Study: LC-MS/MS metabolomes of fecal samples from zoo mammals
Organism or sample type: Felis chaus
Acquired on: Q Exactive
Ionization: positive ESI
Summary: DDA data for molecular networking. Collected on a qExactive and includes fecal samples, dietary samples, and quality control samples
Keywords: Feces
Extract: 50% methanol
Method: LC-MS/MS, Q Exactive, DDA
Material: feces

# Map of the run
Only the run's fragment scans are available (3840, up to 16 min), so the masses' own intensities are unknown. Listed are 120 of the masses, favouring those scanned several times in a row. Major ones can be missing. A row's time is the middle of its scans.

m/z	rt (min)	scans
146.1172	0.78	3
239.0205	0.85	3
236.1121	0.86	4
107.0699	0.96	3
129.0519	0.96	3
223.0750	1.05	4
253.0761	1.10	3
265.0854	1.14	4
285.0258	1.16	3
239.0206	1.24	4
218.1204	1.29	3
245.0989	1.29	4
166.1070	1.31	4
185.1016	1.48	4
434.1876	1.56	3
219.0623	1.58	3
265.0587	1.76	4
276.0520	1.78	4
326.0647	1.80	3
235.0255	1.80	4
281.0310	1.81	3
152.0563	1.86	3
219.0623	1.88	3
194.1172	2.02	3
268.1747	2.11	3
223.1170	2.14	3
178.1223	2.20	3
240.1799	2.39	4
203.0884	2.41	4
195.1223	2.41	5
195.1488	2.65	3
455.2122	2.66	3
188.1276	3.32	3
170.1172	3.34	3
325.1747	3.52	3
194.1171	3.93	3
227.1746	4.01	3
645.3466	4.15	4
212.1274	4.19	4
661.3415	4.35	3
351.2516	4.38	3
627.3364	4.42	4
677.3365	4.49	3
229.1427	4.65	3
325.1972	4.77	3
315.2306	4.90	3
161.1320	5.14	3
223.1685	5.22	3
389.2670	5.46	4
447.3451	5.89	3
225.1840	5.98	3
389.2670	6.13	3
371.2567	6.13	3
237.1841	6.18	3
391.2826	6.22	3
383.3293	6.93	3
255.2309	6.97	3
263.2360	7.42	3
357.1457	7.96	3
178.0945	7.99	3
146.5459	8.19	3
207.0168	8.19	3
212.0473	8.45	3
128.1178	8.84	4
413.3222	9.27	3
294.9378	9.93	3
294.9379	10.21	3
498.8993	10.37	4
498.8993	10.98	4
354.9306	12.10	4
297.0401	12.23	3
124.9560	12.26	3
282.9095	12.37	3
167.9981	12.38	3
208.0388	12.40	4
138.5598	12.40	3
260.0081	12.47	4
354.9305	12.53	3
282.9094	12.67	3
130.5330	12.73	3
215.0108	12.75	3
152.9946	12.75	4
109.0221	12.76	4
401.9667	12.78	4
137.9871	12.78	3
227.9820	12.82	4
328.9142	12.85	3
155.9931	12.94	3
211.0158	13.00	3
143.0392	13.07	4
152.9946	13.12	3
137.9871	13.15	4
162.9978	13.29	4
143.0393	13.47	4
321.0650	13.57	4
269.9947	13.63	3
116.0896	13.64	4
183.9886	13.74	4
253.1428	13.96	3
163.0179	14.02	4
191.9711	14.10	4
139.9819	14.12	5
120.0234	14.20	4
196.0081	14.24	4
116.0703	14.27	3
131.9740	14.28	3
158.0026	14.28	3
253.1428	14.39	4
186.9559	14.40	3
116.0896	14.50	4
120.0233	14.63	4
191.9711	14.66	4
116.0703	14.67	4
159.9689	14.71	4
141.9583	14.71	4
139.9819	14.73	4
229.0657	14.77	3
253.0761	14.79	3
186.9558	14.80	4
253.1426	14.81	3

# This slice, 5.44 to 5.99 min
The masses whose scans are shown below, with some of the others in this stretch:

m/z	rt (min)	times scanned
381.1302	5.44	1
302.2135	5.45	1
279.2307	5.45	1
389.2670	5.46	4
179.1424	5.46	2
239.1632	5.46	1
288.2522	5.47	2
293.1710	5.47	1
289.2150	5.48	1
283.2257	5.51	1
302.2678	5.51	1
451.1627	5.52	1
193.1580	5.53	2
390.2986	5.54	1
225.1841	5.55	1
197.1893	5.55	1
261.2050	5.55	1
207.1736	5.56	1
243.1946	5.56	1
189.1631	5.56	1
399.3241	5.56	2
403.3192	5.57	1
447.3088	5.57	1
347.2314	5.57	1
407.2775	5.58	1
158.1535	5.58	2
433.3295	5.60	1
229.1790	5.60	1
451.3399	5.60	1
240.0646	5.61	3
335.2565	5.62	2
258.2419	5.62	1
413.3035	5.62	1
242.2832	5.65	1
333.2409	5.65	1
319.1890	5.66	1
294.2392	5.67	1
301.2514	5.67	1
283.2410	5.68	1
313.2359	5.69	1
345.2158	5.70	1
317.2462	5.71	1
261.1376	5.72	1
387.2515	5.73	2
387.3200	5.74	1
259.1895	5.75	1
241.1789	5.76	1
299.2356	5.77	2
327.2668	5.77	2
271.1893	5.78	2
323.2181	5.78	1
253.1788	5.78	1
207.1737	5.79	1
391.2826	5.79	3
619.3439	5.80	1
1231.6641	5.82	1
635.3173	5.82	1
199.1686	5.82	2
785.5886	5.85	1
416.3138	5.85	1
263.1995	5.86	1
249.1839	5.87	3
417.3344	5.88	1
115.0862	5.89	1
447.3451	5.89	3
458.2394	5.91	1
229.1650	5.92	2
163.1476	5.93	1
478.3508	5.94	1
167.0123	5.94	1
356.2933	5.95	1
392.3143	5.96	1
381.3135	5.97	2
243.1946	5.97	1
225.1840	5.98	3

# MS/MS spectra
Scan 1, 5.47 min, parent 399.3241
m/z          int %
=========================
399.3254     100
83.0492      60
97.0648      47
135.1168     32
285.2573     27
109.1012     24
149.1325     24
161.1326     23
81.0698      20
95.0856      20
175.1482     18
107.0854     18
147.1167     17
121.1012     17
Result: Level 3: related to the [M+H-H2O]+ ion of 24(S)-hydroxycholesterol, CC(C)C(O)CCC(C)C1CCC2C3CC=C4CC(O)CCC4(C)C3CCC12C, with +O -H2 (+13.9793 Da). Ion formula C27H43O2+. Probably CH2 oxidized to a carbonyl; the site is not known. The link is tentative.
Peak assignments:
- 81.0698 C6H9+
- 83.0492 C5H7O+
- 95.0856 C7H11+
- 97.0648 C6H9O+
- 107.0854 C8H11+
- 109.1012 C8H13+
- 121.1012 C9H13+
- 135.1168 C10H15+
- 147.1167 C11H15+
- 149.1325 C11H17+
- 161.1326 C12H17+
- 175.1482 C13H19+
- 285.2573 C21H33+
- 399.3254 precursor

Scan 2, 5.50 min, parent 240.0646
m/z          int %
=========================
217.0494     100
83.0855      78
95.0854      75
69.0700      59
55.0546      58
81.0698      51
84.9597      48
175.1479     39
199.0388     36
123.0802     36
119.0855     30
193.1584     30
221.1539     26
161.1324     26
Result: Likely calcium adduct ion: CaC8H14N3O3+. A better scan would help confirm this. Estimated probability 0.82.

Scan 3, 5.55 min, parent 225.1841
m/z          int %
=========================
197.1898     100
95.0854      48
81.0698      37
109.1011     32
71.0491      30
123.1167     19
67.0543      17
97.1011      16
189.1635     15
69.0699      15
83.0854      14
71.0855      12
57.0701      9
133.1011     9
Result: Ion formula C14H25O2+; adduct and structure open. Estimated probability 1.00. Class: Fatty Acyls.
Peak assignments:
- 57.0701 C4H9+
- 67.0543 C5H7+
- 69.0699 C5H9+
- 71.0491 C4H7O+
- 71.0855 C5H11+
- 81.0698 C6H9+
- 83.0854 C6H11+
- 95.0854 C7H11+
- 97.1011 C7H13+
- 109.1011 C8H13+
- 123.1167 C9H15+
- 189.1635 C14H21+ (2 H2O lost)
- 197.1898 C13H25O+ (CO lost)

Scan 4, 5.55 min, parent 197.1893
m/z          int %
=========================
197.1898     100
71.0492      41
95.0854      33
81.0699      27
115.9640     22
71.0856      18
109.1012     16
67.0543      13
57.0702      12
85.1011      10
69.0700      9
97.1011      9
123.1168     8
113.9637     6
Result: Ion formula C13H25O+; adduct and structure open. Possibly formed in the source. Estimated probability 1.00.
Peak assignments:
- 57.0702 C4H9+
- 67.0543 C5H7+
- 69.0700 C5H9+
- 71.0492 C4H7O+
- 71.0856 C5H11+
- 81.0699 C6H9+
- 85.1011 C6H13+
- 95.0854 C7H11+
- 97.1011 C7H13+
- 109.1012 C8H13+ (C5H12O lost)
- 123.1168 C9H15+ (C4H10O lost)
- 197.1898 precursor

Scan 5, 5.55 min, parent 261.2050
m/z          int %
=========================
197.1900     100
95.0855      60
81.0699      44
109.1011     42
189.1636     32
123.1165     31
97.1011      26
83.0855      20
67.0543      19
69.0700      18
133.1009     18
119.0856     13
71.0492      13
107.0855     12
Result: C14H29O4+; most likely C14H28O4 as [M+H]+. No structure assigned. Estimated probability 0.99.
Peak assignments:
- 67.0543 C5H7+
- 69.0700 C5H9+
- 71.0492 C4H7O+
- 81.0699 C6H9+
- 83.0855 C6H11+
- 95.0855 C7H11+
- 97.1011 C7H13+
- 107.0855 C8H11+
- 109.1011 C8H13+
- 119.0856 C9H11+
- 123.1165 C9H15+
- 133.1009 C10H13+
- 189.1636 C14H21+
- 197.1900 C13H25O+ (CH2O2 + H2O lost)
Candidates for C14H28O4 [M+H]+, with the chance of each:
- 2,14-dihydroxytetradecanoic acid, O=C(O)C(O)CCCCCCCCCCCCO 0.43
- something else 0.57

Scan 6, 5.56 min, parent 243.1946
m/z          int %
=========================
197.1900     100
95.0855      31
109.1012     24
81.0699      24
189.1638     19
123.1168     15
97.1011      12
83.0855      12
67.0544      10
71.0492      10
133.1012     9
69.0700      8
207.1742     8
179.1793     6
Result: Appears at about the same time as scan 5, and the two masses fit one molecule, C14H28O4, as [M+H]+ there and [M+H-H2O]+ here. That would make the ion C14H27O3+.
Peak assignments:
- 67.0544 C5H7+
- 69.0700 C5H9+
- 71.0492 C4H7O+
- 81.0699 C6H9+
- 83.0855 C6H11+
- 95.0855 C7H11+
- 97.1011 C7H13+
- 109.1012 C8H13+
- 123.1168 C9H15+
- 133.1012 C10H13+
- 179.1793 C13H23+ (CH2O2 + H2O lost)
- 189.1638 C14H21+ (3 H2O lost)
- 197.1900 C13H25O+ (CH2O2 lost)
- 207.1742 C14H23O+ (2 H2O lost)

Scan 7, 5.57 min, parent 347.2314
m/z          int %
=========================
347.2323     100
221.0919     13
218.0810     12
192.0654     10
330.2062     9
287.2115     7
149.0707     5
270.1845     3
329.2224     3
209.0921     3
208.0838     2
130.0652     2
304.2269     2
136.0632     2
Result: C20H31N2O3+; most likely C20H30N2O3 as [M+H]+. No structure assigned. Estimated probability 0.88.
Peak assignments:
- 130.0652 C9H8N+
- 136.0632 C7H8N2O+•
- 149.0707 C8H9N2O+
- 192.0654 C10H10NO3+
- 208.0838 C10H12N2O3+•
- 209.0921 C10H13N2O3+
- 218.0810 C12H12NO3+
- 221.0919 C11H13N2O3+
- 270.1845 C18H24NO+ (C2H7NO2 lost)
- 287.2115 C18H27N2O+ (C2H4O2 lost)
- 304.2269 C19H30NO2+ (HNCO lost)
- 329.2224 C20H29N2O2+ (H2O lost)
- 330.2062 C20H28NO3+ (NH3 lost)
- 347.2323 precursor

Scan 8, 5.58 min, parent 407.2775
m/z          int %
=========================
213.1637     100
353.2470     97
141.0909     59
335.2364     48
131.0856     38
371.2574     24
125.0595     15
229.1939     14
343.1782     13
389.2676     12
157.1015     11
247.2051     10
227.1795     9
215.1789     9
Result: Ion formula C24H39O5+; adduct and structure open. Estimated probability 1.00.
Peak assignments:
- 125.0595 C7H9O2+
- 131.0856 C10H11+
- 141.0909 C8H13O2+
- 157.1015 C12H13+
- 213.1637 C16H21+
- 215.1789 C16H23+
- 227.1795 C17H23+
- 247.2051 C17H27O+
- 335.2364 C24H31O+
- 353.2470 C24H33O2+ (3 H2O lost)
- 371.2574 C24H35O3+ (2 H2O lost)
- 389.2676 C24H37O4+ (H2O lost)

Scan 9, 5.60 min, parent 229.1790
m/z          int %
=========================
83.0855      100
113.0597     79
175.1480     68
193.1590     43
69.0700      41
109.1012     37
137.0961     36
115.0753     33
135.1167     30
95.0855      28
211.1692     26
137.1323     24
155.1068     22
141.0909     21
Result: Level 3: related to the [M+H]+ ion of 12-Hydroxy lauric acid, O=C(O)CCCCCCCCCCCO, with +C (+12.0000 Da). Formula C13H24O3, [M+H]+. Treat the relationship as a lead only.
Peak assignments:
- 69.0700 C5H9+
- 83.0855 C6H11+
- 95.0855 C7H11+
- 109.1012 C8H13+
- 113.0597 C6H9O2+
- 115.0753 C6H11O2+
- 135.1167 C10H15+
- 141.0909 C8H13O2+ (C5H12O lost)
- 175.1480 C13H19+ (3 H2O lost)
- 193.1590 C13H21O+ (2 H2O lost)
- 211.1692 C13H23O2+ (H2O lost)

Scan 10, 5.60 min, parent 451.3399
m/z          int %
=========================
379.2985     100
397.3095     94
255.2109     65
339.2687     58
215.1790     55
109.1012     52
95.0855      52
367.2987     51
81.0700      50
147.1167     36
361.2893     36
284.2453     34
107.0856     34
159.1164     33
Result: Ion formula C27H47O5+; adduct and structure open. Estimated probability 1.00.
Peak assignments:
- 81.0700 C6H9+
- 95.0855 C7H11+
- 107.0856 C8H11+
- 109.1012 C8H13+
- 147.1167 C11H15+
- 159.1164 C12H15+
- 215.1790 C16H23+
- 339.2687 C24H35O+
- 361.2893 C27H37+
- 367.2987 C26H39O+
- 379.2985 C27H39O+
- 397.3095 C27H41O2+ (3 H2O lost)

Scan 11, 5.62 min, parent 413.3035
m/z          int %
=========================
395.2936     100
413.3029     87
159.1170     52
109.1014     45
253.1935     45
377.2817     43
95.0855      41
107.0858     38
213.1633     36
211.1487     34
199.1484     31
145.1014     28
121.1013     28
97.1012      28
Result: C27H41O3+; most likely C27H44O5 as [M+H-2H2O]+. No structure assigned. Estimated probability 0.75.
Peak assignments:
- 95.0855 C7H11+
- 97.1012 C7H13+
- 107.0858 C8H11+
- 109.1014 C8H13+
- 121.1013 C9H13+
- 145.1014 C11H13+
- 159.1170 C12H15+
- 199.1484 C15H19+
- 211.1487 C16H19+
- 213.1633 C16H21+
- 395.2936 C27H39O2+ (H2O lost)
- 413.3029 precursor

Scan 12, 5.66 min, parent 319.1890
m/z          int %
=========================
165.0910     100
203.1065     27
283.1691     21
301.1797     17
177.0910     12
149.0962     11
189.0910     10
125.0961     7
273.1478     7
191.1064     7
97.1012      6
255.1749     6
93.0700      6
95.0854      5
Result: Ion formula C19H27O4+; adduct and structure open. Estimated probability 1.00.
Peak assignments:
- 93.0700 C7H9+
- 95.0854 C7H11+
- 97.1012 C7H13+
- 125.0961 C8H13O+
- 149.0962 C10H13O+
- 165.0910 C10H13O2+
- 177.0910 C11H13O2+
- 189.0910 C12H13O2+
- 191.1064 C12H15O2+
- 203.1065 C13H15O2+
- 255.1749 C18H23O+ (CH2O2 + H2O lost)
- 273.1478 C17H21O3+ (C2H6O lost)
- 283.1691 C19H23O2+ (2 H2O lost)
- 301.1797 C19H25O3+ (H2O lost)

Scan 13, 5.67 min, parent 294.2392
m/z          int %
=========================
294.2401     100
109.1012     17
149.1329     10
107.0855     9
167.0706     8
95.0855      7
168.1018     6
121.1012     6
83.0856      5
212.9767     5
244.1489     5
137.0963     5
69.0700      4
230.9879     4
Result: Ion formula C16H33NNaO2+; adduct and structure open. This ion alone may not settle the call. Estimated probability 0.96.
Peak assignments:
- 69.0700 C5H9+
- 83.0856 C6H11+
- 95.0855 C7H11+
- 107.0855 C8H11+
- 109.1012 C8H13+
- 121.1012 C9H13+
- 137.0963 C9H13O+
- 149.1329 C11H17+
- 294.2401 precursor

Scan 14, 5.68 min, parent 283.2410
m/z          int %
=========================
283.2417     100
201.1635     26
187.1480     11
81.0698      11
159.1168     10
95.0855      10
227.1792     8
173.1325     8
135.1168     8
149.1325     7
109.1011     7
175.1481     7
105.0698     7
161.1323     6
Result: Ion formula C21H31+; adduct and structure open. Estimated probability 0.93.
Peak assignments:
- 81.0698 C6H9+
- 95.0855 C7H11+
- 105.0698 C8H9+
- 109.1011 C8H13+
- 135.1168 C10H15+
- 149.1325 C11H17+
- 159.1168 C12H15+
- 161.1323 C12H17+
- 173.1325 C13H17+
- 175.1481 C13H19+
- 187.1480 C14H19+ (C7H12 lost)
- 201.1635 C15H21+ (C6H10 lost)
- 227.1792 C17H23+ (C4H8 lost)
- 283.2417 precursor

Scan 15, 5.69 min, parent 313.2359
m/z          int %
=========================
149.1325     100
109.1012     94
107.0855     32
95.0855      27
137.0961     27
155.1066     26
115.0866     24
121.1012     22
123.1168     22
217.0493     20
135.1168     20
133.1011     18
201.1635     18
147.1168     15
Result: Ion formula C18H33O4+; adduct and structure open. Estimated probability 0.95.
Peak assignments:
- 95.0855 C7H11+
- 107.0855 C8H11+
- 109.1012 C8H13+
- 121.1012 C9H13+
- 123.1168 C9H15+
- 133.1011 C10H13+
- 135.1168 C10H15+
- 137.0961 C9H13O+
- 147.1168 C11H15+
- 149.1325 C11H17+
- 155.1066 C9H15O2+
- 201.1635 C15H21+

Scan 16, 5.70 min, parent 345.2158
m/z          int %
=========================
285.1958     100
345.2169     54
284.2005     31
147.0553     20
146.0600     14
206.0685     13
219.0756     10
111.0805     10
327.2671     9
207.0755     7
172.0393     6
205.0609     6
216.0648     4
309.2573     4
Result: C20H29N2O3+; most likely C20H28N2O3 as [M+H]+. No structure assigned. Estimated probability 0.83.
Peak assignments:
- 111.0805 C7H11O+
- 146.0600 C9H8NO+
- 147.0553 C8H7N2O+
- 172.0393 C10H6NO2+
- 205.0609 C10H9N2O3+
- 206.0685 C10H10N2O3+•
- 207.0755 C10H11N2O3+
- 216.0648 C12H10NO3+
- 219.0756 C11H11N2O3+
- 284.2005 C19H26NO+ (CH3NO2 lost)
- 285.1958 C18H25N2O+ (C2H4O2 lost)
- 345.2169 precursor

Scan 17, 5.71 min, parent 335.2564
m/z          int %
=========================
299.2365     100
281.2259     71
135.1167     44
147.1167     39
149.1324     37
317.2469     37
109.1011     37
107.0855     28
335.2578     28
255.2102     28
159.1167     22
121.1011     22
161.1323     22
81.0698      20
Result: Formula C21H34O3, ion [M+H]+. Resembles 11-Keto-pregnanediol (CC(O)C1CCC2C3CCC4CC(O)CCC4(C)C3C(=O)CC12C) but not peak for peak; possibly an isomer.
Peak assignments:
- 107.0855 C8H11+
- 109.1011 C8H13+
- 121.1011 C9H13+
- 135.1167 C10H15+
- 147.1167 C11H15+
- 149.1324 C11H17+
- 159.1167 C12H15+
- 161.1323 C12H17+
- 255.2102 C19H27+
- 281.2259 C21H29+ (3 H2O lost)
- 299.2365 C21H31O+ (2 H2O lost)
- 317.2469 C21H33O2+ (H2O lost)
- 335.2578 precursor

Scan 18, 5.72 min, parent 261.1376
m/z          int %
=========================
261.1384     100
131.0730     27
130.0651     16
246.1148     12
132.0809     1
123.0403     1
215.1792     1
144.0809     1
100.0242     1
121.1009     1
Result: Ion formula C18H17N2+; adduct and structure open. Estimated probability 0.99.
Peak assignments:
- 130.0651 C9H8N+
- 131.0730 C9H9N+•
- 132.0809 C9H10N+
- 246.1148 C17H14N2+•
- 261.1384 precursor

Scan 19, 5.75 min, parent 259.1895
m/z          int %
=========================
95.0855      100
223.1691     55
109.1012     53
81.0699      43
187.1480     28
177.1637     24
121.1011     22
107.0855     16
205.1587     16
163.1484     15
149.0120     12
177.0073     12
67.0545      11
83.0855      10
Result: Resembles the [M+H]+ spectrum of 8-hydroxy-8-(3-octyloxiran-2-yl)octanoic acid (CCCCCCCCC1OC1C(O)CCCCCCC(=O)O, m/z 315.2530); the precursor differs by -C4H8. Formula C14H26O4, [M+H]+. The scaffold is a hypothesis.
Peak assignments:
- 67.0545 C5H7+
- 81.0699 C6H9+
- 83.0855 C6H11+
- 95.0855 C7H11+
- 107.0855 C8H11+
- 109.1012 C8H13+
- 121.1011 C9H13+
- 177.1637 C13H21+
- 187.1480 C14H19+
- 205.1587 C14H21O+ (3 H2O lost)
- 223.1691 C14H23O2+ (2 H2O lost)

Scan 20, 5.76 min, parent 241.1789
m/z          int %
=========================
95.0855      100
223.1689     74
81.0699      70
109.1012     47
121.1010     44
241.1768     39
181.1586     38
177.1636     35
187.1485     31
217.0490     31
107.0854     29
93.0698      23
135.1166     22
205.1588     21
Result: Appears at about the same time as scan 19, and the two masses fit one molecule, C14H26O4, as [M+H]+ there and [M+H-H2O]+ here. That would make the ion C14H25O3+.
Peak assignments:
- 81.0699 C6H9+
- 93.0698 C7H9+
- 95.0855 C7H11+
- 107.0854 C8H11+
- 109.1012 C8H13+
- 121.1010 C9H13+
- 135.1166 C10H15+
- 177.1636 C13H21+ (CH2O2 + H2O lost)
- 187.1485 C14H19+ (3 H2O lost)
- 205.1588 C14H21O+ (2 H2O lost)
- 223.1689 C14H23O2+ (H2O lost)

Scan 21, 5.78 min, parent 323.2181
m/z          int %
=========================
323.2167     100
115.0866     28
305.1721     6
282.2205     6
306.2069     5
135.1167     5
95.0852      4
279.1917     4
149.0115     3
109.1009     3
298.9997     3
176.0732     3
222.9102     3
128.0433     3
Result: Low-mass fragments fit 115.0866 C5H11N2O+, 109.1009 C8H13+, 95.0852 C7H11+. Formula: undetermined. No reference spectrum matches.

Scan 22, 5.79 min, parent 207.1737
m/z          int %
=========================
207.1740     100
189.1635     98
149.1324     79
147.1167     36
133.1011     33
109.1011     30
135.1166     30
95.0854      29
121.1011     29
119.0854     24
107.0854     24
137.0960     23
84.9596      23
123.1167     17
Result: Ion formula C14H23O+; adduct and structure open. Estimated probability 1.00.
Peak assignments:
- 95.0854 C7H11+
- 107.0854 C8H11+
- 109.1011 C8H13+ (C6H10O lost)
- 119.0854 C9H11+ (C5H12O lost)
- 121.1011 C9H13+ (C5H10O lost)
- 123.1167 C9H15+ (C5H8O lost)
- 133.1011 C10H13+ (C4H10O lost)
- 135.1166 C10H15+ (C4H8O lost)
- 137.0960 C9H13O+ (C5H10 lost)
- 147.1167 C11H15+ (C3H8O lost)
- 149.1324 C11H17+ (C3H6O lost)
- 189.1635 C14H21+ (H2O lost)
- 207.1740 precursor

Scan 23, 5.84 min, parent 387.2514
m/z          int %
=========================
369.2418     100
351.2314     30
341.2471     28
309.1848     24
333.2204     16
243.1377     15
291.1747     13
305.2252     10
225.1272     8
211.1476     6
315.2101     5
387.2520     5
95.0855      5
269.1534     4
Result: Level 3: related to the [M+H-H2O]+ ion of Dehydrocholic acid, CC(CCC(=O)O)C1CCC2C3C(=O)CC4CC(=O)CCC4(C)C3CC(=O)C12C, with +H2 (+2.0157 Da). That gives C24H35O4+. Suggests two more hydrogens (a reduced form). The formula is firmer than the structure.
Peak assignments:
- 95.0855 C7H11+
- 211.1476 C16H19+
- 225.1272 C16H17O+
- 243.1377 C16H19O2+
- 291.1747 C21H23O+
- 309.1848 C21H25O2+
- 333.2204 C24H29O+ (3 H2O lost)
- 341.2471 C23H33O2+ (CH2O2 lost)
- 351.2314 C24H31O2+ (2 H2O lost)
- 369.2418 C24H33O3+ (H2O lost)
- 387.2520 precursor

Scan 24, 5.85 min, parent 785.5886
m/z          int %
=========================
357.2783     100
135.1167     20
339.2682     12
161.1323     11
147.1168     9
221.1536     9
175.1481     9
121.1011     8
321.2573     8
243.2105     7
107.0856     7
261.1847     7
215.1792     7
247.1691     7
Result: Ion formula C48H81O8+; adduct and structure open. Estimated probability 1.00.
Peak assignments:
- 107.0856 C8H11+
- 121.1011 C9H13+
- 135.1167 C10H15+
- 147.1168 C11H15+
- 161.1323 C12H17+
- 175.1481 C13H19+
- 215.1792 C16H23+
- 221.1536 C14H21O2+
- 243.2105 C18H27+
- 247.1691 C16H23O2+
- 261.1847 C17H25O2+
- 321.2573 C24H33+
- 339.2682 C24H35O+
- 357.2783 C24H37O2+

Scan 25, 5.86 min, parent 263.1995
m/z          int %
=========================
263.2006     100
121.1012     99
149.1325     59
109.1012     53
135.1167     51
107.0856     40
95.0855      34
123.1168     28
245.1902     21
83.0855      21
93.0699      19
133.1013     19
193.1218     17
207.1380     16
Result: Ion formula C17H27O2+; adduct and structure open. Estimated probability 1.00.
Peak assignments:
- 83.0855 C6H11+
- 93.0699 C7H9+
- 95.0855 C7H11+
- 107.0856 C8H11+
- 109.1012 C8H13+
- 121.1012 C9H13+
- 123.1168 C9H15+
- 133.1013 C10H13+
- 135.1167 C10H15+
- 149.1325 C11H17+
- 193.1218 C12H17O2+ (C5H10 lost)
- 207.1380 C13H19O2+ (C4H8 lost)
- 245.1902 C17H25O+ (H2O lost)
- 263.2006 precursor

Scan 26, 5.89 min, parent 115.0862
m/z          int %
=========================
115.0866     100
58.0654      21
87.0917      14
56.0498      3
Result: [M+H]+ of C5H10N2O; best candidate, uncertain: 1,3-Dimethyl-2-imidazolidinone, CN1CCN(C)C1=O. Estimated probability 0.68.
Peak assignments:
- 56.0498 C3H6N+ (C2H5NO lost)
- 58.0654 C3H8N+ (C2H3NO lost)
- 87.0917 C4H11N2+ (CO lost)
- 115.0866 precursor
Candidates for C5H10N2O [M+H]+, with the chance of each:
- 1,3-Dimethyl-2-imidazolidinone, CN1CCN(C)C1=O 0.68
- 1-methylpiperazin-2-one, CN1CCNCC1=O 0.07
- something else 0.25

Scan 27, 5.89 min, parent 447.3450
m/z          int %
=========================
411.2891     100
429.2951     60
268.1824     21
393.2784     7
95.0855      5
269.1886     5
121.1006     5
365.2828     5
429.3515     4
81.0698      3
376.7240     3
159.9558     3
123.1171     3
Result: Best ion formula, uncertain: C28H47O4+. A better scan would help confirm this. Some main peaks are unassigned, so the spectrum may be mixed.

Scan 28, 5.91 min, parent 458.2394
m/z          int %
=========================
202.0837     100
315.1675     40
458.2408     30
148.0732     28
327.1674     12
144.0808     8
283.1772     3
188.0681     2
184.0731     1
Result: Low-mass fragments fit 144.0808 C10H10N+. Ranked ion formulas (unconfirmed): C26H33N3NaO3+ 0.16. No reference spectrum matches.

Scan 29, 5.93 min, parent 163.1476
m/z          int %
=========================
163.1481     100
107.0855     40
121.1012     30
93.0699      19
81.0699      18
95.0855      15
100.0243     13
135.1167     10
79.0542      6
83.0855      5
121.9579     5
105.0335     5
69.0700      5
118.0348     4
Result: Ion formula C12H19+; adduct and structure open. Estimated probability 0.99.
Peak assignments:
- 69.0700 C5H9+ (C7H10 lost)
- 79.0542 C6H7+ (C6H12 lost)
- 81.0699 C6H9+ (C6H10 lost)
- 83.0855 C6H11+ (C6H8 lost)
- 93.0699 C7H9+ (C5H10 lost)
- 95.0855 C7H11+ (C5H8 lost)
- 107.0855 C8H11+ (C4H8 lost)
- 121.1012 C9H13+ (C3H6 lost)
- 135.1167 C10H15+ (C2H4 lost)
- 163.1481 precursor

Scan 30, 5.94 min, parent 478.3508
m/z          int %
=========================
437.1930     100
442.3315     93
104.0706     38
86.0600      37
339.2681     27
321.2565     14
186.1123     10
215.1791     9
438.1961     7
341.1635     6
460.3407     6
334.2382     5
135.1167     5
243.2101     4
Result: C28H48NO5+; most likely C28H47NO5 as [M+H]+. No structure assigned. Estimated probability 0.90.
Peak assignments:
- 86.0600 C4H8NO+
- 104.0706 C4H10NO2+
- 135.1167 C10H15+
- 186.1123 C9H16NO3+
- 215.1791 C16H23+
- 243.2101 C18H27+
- 334.2382 C20H32NO3+
- 442.3315 C28H44NO3+ (2 H2O lost)
- 460.3407 C28H46NO4+ (H2O lost)
Candidates for C28H47NO5 [M+H]+, with the chance of each:
- CC(CCC(=O)NCCCC(=O)O)C1CCC2C3CCC4CC(O)CCC4(C)C3CC(O)C12C (in silico) 0.12
- something else 0.88

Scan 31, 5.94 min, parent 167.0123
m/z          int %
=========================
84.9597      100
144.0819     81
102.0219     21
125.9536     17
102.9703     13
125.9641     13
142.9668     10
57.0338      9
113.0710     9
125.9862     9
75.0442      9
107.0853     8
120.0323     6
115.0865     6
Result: Likely calcium adduct ion: CaC5H7N2O2+. Estimated probability 0.60.

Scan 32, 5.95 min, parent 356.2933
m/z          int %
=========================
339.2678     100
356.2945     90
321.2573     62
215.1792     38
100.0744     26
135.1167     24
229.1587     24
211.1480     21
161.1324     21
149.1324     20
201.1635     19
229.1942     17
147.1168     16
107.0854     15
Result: Ion formula C24H38NO+; adduct and structure open. Estimated probability 0.96. Class: Steroids and steroid derivatives.
Peak assignments:
- 107.0854 C8H11+
- 135.1167 C10H15+
- 147.1168 C11H15+
- 149.1324 C11H17+
- 161.1324 C12H17+
- 201.1635 C15H21+
- 211.1480 C16H19+
- 215.1792 C16H23+
- 229.1587 C16H21O+
- 229.1942 C17H25+
- 321.2573 C24H33+ (H2O + NH3 lost)
- 339.2678 C24H35O+ (NH3 lost)
- 356.2945 precursor

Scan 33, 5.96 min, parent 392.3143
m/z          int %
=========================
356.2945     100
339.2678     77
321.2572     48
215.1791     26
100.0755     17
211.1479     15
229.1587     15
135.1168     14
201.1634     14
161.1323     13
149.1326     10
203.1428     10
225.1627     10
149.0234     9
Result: Ion formula C24H42NO3+; adduct and structure open. Estimated probability 0.93.
Peak assignments:
- 100.0755 C5H10NO+
- 135.1168 C10H15+
- 149.0234 C8H5O3+
- 149.1326 C11H17+
- 161.1323 C12H17+
- 201.1634 C15H21+
- 203.1428 C14H19O+
- 211.1479 C16H19+
- 215.1791 C16H23+
- 321.2572 C24H33+
- 339.2678 C24H35O+ (2 H2O + NH3 lost)
- 356.2945 C24H38NO+ (2 H2O lost)

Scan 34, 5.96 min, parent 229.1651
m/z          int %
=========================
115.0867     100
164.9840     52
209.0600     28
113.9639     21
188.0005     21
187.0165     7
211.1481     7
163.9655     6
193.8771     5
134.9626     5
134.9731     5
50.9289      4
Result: Ion formula C10H21N4O2+; adduct and structure open.

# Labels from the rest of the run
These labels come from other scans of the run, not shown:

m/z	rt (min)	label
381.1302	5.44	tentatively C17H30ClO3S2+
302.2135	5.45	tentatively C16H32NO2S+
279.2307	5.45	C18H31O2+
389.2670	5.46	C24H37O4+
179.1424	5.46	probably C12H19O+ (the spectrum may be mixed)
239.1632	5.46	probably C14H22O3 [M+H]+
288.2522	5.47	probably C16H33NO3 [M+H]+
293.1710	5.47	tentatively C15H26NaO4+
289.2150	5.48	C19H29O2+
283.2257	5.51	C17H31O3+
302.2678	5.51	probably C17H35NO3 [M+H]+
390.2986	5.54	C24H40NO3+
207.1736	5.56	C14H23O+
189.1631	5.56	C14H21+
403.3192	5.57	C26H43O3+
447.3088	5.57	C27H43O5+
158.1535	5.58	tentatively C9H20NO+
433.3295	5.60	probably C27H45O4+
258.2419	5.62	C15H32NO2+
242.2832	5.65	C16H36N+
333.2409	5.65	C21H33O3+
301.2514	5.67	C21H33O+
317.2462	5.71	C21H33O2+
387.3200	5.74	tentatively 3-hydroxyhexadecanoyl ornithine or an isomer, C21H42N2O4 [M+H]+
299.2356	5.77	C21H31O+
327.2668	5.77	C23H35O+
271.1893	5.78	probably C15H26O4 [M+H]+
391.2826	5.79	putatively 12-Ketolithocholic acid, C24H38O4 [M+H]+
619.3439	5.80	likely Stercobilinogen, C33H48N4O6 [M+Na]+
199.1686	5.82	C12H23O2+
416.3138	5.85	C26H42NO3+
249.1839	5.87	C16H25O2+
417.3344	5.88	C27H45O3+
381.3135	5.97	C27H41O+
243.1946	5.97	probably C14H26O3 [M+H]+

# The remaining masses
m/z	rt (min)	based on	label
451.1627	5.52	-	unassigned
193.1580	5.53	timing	probably [M+H-2H2O]+ of the molecule that gives 229.1790 (C13H24O3)
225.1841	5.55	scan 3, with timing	probably [M+H-2H2O]+ of the molecule that gives 261.2050 (C14H28O4)
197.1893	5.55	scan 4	C13H25O+
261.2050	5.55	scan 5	probably C14H28O4 [M+H]+
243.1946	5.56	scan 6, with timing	probably [M+H-H2O]+ of the molecule that gives 261.2050 (C14H28O4)
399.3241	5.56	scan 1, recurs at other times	C27H43O2+ (perhaps background, or a peak's tail)
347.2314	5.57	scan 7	probably C20H30N2O3 [M+H]+
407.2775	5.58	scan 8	C24H39O5+
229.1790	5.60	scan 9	probably C13H24O3 [M+H]+
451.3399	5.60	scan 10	C27H47O5+
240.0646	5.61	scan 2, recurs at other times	probably a calcium adduct ion (perhaps background, or a peak's tail)
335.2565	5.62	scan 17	tentatively 11-Keto-pregnanediol or an isomer, C21H34O3 [M+H]+
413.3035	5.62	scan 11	probably C27H44O5 [M+H-2H2O]+
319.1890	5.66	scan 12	C19H27O4+
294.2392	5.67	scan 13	probably C16H33NNaO2+
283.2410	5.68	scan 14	C21H31+
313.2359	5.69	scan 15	C18H33O4+
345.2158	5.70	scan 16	probably C20H28N2O3 [M+H]+
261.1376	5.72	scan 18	C18H17N2+
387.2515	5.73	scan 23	C24H35O4+
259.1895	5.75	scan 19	probably C14H26O4 [M+H]+
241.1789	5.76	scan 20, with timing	probably [M+H-H2O]+ of the molecule that gives 259.1895 (C14H26O4)
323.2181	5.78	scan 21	unassigned
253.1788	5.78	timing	probably [M+H-H2O]+ of the molecule that gives 271.1893 (C15H26O4)
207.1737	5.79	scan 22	C14H23O+
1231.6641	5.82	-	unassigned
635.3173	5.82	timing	probably [M+K]+ of the molecule that gives 619.3439 (likely Stercobilinogen)
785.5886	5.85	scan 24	C48H81O8+
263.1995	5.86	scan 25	C17H27O2+
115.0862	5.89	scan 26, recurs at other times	tentatively 1,3-Dimethyl-2-imidazolidinone, C5H10N2O [M+H]+ (perhaps background, or a peak's tail)
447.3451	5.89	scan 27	tentatively C28H47O4+ (the spectrum may be mixed)
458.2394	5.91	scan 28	unassigned
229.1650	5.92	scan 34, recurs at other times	probably C10H21N4O2+ (perhaps background, or a peak's tail)
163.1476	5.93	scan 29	C12H19+
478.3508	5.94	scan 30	probably C28H47NO5 [M+H]+
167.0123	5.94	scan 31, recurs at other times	probably a calcium adduct ion (perhaps background, or a peak's tail)
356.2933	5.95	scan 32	C24H38NO+
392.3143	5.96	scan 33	C24H42NO3+
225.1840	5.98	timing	probably [M+H-H2O]+ of the molecule that gives 243.1946 (C14H26O3)

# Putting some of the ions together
- At 5.55 min, 3 masses probably come from one molecule, C14H28O4: 261.2050 [M+H]+, 243.1946 [M+H-H2O]+ and 225.1841 [M+H-2H2O]+.
- At 5.60 min, 2 masses probably come from one molecule, C13H24O3: 229.1790 [M+H]+ and 193.1580 [M+H-2H2O]+.
- At 5.75 min, 2 masses probably come from one molecule, C14H26O4: 259.1895 [M+H]+ and 241.1789 [M+H-H2O]+.
- At 5.78 min, 2 masses probably come from one molecule, C15H26O4: 271.1893 [M+H]+ and 253.1788 [M+H-H2O]+.
- At 5.80 min, 2 masses probably come from one molecule, likely Stercobilinogen (C33H48N4O6): 619.3439 [M+Na]+ and 635.3173 [M+K]+.
- At 5.97 min, 2 masses probably come from one molecule, C14H26O3: 243.1946 [M+H]+ and 225.1840 [M+H-H2O]+.